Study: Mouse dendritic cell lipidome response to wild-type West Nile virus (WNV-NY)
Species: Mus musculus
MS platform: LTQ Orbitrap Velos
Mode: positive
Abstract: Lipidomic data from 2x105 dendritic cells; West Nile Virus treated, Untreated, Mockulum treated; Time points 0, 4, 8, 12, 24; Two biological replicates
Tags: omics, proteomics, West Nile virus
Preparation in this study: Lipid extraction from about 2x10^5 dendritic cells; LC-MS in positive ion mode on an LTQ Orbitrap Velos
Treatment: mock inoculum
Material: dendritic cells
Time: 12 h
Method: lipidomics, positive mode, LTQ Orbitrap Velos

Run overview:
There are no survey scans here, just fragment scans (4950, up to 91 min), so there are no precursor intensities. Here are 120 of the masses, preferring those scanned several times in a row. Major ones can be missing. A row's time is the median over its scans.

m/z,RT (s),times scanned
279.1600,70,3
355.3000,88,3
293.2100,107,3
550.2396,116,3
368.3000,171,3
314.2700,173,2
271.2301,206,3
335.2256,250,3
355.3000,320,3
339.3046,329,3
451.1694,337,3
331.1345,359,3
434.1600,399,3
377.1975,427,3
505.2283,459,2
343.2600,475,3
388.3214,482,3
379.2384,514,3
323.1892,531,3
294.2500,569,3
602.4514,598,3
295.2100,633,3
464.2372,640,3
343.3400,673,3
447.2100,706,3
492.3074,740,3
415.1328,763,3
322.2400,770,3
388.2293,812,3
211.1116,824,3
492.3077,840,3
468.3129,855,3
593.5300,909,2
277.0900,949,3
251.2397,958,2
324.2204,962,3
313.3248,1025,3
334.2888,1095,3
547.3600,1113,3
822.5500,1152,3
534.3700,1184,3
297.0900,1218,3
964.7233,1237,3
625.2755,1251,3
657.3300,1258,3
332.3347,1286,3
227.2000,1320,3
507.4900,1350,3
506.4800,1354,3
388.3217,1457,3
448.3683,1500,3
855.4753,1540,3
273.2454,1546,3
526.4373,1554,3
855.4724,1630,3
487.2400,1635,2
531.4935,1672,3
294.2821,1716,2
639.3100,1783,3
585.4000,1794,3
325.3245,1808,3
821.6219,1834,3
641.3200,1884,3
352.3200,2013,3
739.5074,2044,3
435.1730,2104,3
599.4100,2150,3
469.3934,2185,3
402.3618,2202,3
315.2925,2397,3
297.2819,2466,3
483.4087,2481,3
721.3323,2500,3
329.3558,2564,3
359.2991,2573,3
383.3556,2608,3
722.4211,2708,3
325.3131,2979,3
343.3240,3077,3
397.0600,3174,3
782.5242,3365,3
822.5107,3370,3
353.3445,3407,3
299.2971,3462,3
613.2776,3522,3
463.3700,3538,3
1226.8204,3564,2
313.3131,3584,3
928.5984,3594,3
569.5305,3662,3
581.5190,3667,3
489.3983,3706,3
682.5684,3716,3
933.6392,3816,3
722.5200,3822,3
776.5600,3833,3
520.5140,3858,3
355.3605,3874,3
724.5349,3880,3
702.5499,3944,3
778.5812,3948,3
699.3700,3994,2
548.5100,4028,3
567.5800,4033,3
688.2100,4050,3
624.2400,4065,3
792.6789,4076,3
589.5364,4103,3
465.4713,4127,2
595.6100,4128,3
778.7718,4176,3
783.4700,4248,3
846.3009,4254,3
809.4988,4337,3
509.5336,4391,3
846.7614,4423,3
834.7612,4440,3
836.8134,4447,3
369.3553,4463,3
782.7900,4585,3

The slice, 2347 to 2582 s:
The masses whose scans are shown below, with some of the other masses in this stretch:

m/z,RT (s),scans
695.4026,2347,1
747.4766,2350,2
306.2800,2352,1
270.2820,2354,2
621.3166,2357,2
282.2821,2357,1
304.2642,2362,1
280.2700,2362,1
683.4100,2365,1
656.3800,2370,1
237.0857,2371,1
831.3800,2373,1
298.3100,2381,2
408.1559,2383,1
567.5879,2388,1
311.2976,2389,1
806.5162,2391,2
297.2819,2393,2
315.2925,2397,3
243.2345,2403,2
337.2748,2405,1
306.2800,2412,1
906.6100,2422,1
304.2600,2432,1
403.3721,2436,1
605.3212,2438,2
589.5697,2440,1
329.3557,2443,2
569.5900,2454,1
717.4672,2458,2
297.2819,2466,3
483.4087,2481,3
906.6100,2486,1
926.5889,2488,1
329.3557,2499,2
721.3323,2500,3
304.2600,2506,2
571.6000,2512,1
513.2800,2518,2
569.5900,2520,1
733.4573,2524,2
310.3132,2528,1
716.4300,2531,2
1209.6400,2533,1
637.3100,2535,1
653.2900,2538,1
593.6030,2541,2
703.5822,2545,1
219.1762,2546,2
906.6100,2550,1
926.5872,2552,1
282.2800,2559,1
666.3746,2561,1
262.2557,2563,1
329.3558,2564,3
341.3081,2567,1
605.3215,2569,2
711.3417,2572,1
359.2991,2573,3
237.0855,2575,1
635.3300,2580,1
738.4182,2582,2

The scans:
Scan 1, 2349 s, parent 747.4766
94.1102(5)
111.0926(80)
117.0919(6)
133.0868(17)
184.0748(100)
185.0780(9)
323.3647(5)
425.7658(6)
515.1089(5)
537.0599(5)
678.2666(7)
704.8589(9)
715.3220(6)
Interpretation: Small ions: 133.0868 C6H13O3+, 117.0919 C6H13O2+, 111.0926 C6H11N2+. No confident formula. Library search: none.

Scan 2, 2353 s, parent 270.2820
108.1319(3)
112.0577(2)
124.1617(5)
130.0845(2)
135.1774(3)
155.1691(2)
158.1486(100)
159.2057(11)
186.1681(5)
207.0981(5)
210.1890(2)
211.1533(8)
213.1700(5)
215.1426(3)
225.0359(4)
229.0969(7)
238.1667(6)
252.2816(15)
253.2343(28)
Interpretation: Tentative composition C17H36NO+. A better scan would help confirm this. Much of the strong signal is not assigned to this ion.

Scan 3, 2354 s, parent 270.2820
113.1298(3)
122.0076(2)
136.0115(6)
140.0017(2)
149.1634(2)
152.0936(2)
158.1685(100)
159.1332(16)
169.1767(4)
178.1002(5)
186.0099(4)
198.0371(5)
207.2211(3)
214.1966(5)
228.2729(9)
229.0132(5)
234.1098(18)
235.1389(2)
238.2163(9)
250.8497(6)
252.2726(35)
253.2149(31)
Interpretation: Tentative composition C17H36NO+. Confidence 0.84.

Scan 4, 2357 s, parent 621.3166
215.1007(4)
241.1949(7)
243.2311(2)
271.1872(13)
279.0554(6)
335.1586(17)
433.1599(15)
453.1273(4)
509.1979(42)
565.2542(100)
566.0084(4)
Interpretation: C33H51O7P2+; most likely C33H50O7P2 as [M+H]+. No structure assigned. Confidence 0.89. Likely class: Benzene and substituted derivatives. A better scan would help confirm this.
Peak assignments: 453.1273 = C21H27O7P2+; 565.2542 = C29H43O7P2+ (C4H8 lost)
Ranked candidates for C33H50O7P2 [M+H]+: CC(C)(C)c1ccc(OP2OCC3(CO2)COP(=O)(Oc2ccc(C(C)(C)C)cc2C(C)(C)C)OC3)c(C(C)(C)C)c1 29%; CC(C)(C)c1ccc(OP2(=O)OCC3(CO2)COP(=O)(c2ccc(C(C)(C)C)cc2C(C)(C)C)OC3)c(C(C)(C)C)c1 (in silico) 3%; not listed 68%

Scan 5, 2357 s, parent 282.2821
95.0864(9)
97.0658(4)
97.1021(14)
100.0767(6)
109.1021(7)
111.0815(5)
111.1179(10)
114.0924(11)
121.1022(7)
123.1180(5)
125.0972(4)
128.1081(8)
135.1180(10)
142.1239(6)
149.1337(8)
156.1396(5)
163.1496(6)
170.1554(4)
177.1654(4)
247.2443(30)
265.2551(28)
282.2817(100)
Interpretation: A weak lead: FA 18:1 amide, C18H35NO, [M+H]+. Confidence 0.53.
Peak assignments: 95.0864 = C7H11+; 97.0658 = C6H9O+; 97.1021 = C7H13+; 100.0767 = C5H10NO+; 109.1021 = C8H13+; 111.0815 = C7H11O+; 111.1179 = C8H15+; 114.0924 = C6H12NO+; 121.1022 = C9H13+; 123.1180 = C9H15+; 125.0972 = C8H13O+; 128.1081 = C7H14NO+; 135.1180 = C10H15+; 142.1239 = C8H16NO+; 149.1337 = C11H17+; 156.1396 = C9H18NO+; 170.1554 = C10H20NO+; 247.2443 = C18H31+ (H2O + NH3 lost); 265.2551 = C18H33O+ (NH3 lost); 282.2817 = precursor

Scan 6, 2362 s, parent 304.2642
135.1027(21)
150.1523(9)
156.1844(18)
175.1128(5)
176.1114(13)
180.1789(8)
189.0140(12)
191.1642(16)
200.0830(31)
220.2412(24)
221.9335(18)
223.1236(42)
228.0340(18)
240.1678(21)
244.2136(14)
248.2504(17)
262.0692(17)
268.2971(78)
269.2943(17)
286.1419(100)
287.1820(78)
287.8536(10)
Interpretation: Ion formula C18H35NNaO+; adduct and structure open. This ion alone may not settle the call.

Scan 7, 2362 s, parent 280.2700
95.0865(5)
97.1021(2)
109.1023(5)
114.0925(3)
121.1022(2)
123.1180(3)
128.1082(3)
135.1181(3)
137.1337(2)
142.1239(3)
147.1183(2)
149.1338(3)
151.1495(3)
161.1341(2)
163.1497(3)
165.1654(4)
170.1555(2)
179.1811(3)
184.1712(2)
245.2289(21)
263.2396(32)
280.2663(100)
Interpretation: No confident formula. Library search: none.

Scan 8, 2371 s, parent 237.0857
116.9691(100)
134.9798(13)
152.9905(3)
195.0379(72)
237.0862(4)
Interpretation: Likely calcium adduct ion: CaC8H21O3S+. Confidence 0.93.

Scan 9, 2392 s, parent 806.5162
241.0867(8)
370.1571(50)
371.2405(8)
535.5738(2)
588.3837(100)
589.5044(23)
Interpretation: C48H69N3NaO6+; most likely C48H69N3O6 as [M+Na]+. No structure assigned. Confidence 0.75. Likely class: Benzene and substituted derivatives. A better scan would help confirm this.
Peak assignments: 371.2405 = C27H31O+; 589.5044 = C41H65O2+

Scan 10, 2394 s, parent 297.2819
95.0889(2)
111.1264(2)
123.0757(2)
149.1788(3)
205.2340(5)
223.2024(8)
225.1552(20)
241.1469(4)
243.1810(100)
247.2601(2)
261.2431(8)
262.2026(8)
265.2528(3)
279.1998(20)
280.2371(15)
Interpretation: Tentative composition C19H37O2+. A better scan would help confirm this. Much of the strong signal is not assigned to this ion.

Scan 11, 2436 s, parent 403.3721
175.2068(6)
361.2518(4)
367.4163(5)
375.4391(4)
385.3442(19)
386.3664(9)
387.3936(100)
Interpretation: Tentative composition C26H47N2O+.

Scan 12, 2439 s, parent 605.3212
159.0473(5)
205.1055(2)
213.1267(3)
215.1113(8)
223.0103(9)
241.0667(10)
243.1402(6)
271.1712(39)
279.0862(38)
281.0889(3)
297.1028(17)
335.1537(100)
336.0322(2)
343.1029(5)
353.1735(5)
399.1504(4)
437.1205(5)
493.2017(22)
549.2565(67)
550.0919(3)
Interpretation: Ion formula C33H51O6P2+; adduct and structure open. A better scan would help confirm this.

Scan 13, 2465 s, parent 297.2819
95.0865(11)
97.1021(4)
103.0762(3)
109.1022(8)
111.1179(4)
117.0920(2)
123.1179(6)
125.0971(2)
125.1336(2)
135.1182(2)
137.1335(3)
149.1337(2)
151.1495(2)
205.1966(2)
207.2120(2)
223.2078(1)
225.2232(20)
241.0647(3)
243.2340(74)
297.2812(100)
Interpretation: Tentative composition C19H37O2+. Confidence 0.81.
Peak assignments: 95.0865 = C7H11+; 97.1021 = C7H13+; 109.1022 = C8H13+; 111.1179 = C8H15+; 123.1179 = C9H15+; 225.2232 = C15H29O+ (C4H8O lost); 243.2340 = C15H31O2+ (C4H6 lost); 297.2812 = precursor
Ranked candidates for C19H36O2 [M+H]+: cyclobutyl pentadecanoate, CCCCCCCCCCCCCCC(=O)OC1CCC1 15%; not listed 85%

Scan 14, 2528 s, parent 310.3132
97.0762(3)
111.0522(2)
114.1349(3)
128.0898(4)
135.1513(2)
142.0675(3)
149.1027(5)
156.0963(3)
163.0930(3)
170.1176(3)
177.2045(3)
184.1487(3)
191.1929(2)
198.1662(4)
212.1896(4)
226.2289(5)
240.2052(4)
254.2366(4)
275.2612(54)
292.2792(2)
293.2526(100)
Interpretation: Tentative composition C20H40NO+. Much of the strong signal is not assigned to this ion.

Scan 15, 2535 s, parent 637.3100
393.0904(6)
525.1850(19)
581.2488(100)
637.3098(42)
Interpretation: Candidate ion formulas, none certain: C33H51O8P2+ 0.13. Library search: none.

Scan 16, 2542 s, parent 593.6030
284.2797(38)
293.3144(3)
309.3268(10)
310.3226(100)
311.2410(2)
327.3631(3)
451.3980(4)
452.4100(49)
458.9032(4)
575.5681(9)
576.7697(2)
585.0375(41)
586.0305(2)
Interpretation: Tentative composition C38H77N2O2+. A better scan would help confirm this.

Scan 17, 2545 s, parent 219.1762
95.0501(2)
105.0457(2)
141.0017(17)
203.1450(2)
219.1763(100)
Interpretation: Tentative composition C15H23O+. The call may need more than this one scan.

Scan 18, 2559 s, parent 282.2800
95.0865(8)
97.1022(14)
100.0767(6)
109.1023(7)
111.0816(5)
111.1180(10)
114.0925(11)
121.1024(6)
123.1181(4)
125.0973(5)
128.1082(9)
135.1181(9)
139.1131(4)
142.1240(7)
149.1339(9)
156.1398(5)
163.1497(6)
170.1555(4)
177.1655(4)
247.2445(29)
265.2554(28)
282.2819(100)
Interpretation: Small ions: 170.1555 C10H20NO+, 156.1398 C9H18NO+, 142.1240 C8H16NO+, 139.1131 C9H15O+, 128.1082 C7H14NO+, 125.0973 C8H13O+, 123.1181 C9H15+, 114.0925 C6H12NO+, 111.1180 C8H15+, 111.0816 C7H11O+, 109.1023 C8H13+, 100.0767 C5H10NO+, 97.1022 C7H13+, 95.0865 C7H11+. No confident formula. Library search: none.

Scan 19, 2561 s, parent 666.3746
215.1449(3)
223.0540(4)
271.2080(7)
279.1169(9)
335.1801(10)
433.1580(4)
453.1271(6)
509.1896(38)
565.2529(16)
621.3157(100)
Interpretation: Precursor loses C2H7N to 621.3157. Candidate ion formulas, none certain: C35H58NO7P2+ 0.45. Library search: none.

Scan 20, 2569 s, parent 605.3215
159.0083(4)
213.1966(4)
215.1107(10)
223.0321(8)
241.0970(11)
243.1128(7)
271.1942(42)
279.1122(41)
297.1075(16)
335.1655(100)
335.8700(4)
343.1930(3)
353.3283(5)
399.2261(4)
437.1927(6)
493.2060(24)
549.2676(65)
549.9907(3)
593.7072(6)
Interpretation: Ion formula C33H51O6P2+; adduct and structure open. A better scan would help confirm this.

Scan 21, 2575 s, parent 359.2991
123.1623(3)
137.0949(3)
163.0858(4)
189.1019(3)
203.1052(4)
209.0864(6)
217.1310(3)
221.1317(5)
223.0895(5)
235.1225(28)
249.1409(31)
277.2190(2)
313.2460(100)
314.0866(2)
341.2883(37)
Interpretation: Tentative composition C24H39O2+. A better scan would help confirm this. Much of the strong signal is not assigned to this ion.

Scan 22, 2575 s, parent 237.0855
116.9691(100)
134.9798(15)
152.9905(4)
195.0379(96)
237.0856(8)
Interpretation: Likely calcium adduct ion: CaC8H21O3S+. Confidence 0.93.

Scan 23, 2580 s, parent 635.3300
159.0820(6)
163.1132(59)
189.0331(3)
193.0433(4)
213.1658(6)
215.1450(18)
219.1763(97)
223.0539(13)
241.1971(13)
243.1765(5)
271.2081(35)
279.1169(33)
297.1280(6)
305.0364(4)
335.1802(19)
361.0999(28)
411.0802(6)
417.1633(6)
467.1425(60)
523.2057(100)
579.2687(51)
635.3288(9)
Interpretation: Precursor loses C4H8 to 579.2687. Small ions: 163.1132 C11H15O+. No confident formula. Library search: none.

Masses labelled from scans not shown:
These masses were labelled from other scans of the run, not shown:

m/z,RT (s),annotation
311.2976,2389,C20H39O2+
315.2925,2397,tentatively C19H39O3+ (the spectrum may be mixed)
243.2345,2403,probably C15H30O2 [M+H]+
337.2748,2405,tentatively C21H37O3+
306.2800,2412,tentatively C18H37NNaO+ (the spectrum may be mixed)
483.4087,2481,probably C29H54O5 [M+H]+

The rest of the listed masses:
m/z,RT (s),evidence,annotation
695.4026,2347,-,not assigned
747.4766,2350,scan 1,not assigned
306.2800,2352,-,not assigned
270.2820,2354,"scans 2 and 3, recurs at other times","tentatively C17H36NO+ (the spectrum may be mixed) (perhaps background, or a peak's tail)"
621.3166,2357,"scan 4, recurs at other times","probably C33H50O7P2 [M+H]+ (perhaps background, or a peak's tail)"
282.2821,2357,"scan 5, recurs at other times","tentatively FA 18:1 amide, C18H35NO [M+H]+, usually a lab contaminant (perhaps background, or a peak's tail)"
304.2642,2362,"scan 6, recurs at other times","probably C18H35NNaO+ (perhaps background, or a peak's tail)"
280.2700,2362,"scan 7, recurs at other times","not assigned (perhaps background, or a peak's tail)"
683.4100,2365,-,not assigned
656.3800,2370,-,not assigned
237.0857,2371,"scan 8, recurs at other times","probably a calcium adduct ion (perhaps background, or a peak's tail)"
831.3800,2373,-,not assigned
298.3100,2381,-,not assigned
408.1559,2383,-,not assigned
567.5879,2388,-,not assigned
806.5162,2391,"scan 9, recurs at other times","probably C48H69N3O6 [M+Na]+ (perhaps background, or a peak's tail)"
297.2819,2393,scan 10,tentatively C19H37O2+ (the spectrum may be mixed)
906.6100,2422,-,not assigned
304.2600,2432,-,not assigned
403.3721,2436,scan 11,tentatively C26H47N2O+
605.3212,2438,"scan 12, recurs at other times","probably C33H51O6P2+ (perhaps background, or a peak's tail)"
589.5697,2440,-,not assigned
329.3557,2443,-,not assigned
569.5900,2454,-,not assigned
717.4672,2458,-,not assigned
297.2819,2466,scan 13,tentatively C19H37O2+
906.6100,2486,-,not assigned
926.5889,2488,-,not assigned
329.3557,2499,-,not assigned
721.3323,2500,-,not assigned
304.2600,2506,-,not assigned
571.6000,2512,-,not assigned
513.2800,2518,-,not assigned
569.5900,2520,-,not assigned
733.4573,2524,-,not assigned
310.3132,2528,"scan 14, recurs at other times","tentatively C20H40NO+ (the spectrum may be mixed) (perhaps background, or a peak's tail)"
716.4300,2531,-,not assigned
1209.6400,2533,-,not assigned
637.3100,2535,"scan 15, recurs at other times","not assigned (perhaps background, or a peak's tail)"
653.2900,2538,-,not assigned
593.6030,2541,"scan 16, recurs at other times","tentatively C38H77N2O2+ (perhaps background, or a peak's tail)"
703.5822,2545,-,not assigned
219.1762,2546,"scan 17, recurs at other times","tentatively C15H23O+ (perhaps background, or a peak's tail)"
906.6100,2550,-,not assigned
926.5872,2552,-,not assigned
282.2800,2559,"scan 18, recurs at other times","not assigned (perhaps background, or a peak's tail)"
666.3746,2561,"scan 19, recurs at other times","not assigned (perhaps background, or a peak's tail)"
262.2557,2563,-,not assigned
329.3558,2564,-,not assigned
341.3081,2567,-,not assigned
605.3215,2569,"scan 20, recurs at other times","probably C33H51O6P2+ (perhaps background, or a peak's tail)"
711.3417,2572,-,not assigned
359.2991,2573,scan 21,tentatively C24H39O2+ (the spectrum may be mixed)
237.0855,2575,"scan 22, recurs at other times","probably a calcium adduct ion (perhaps background, or a peak's tail)"
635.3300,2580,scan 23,not assigned
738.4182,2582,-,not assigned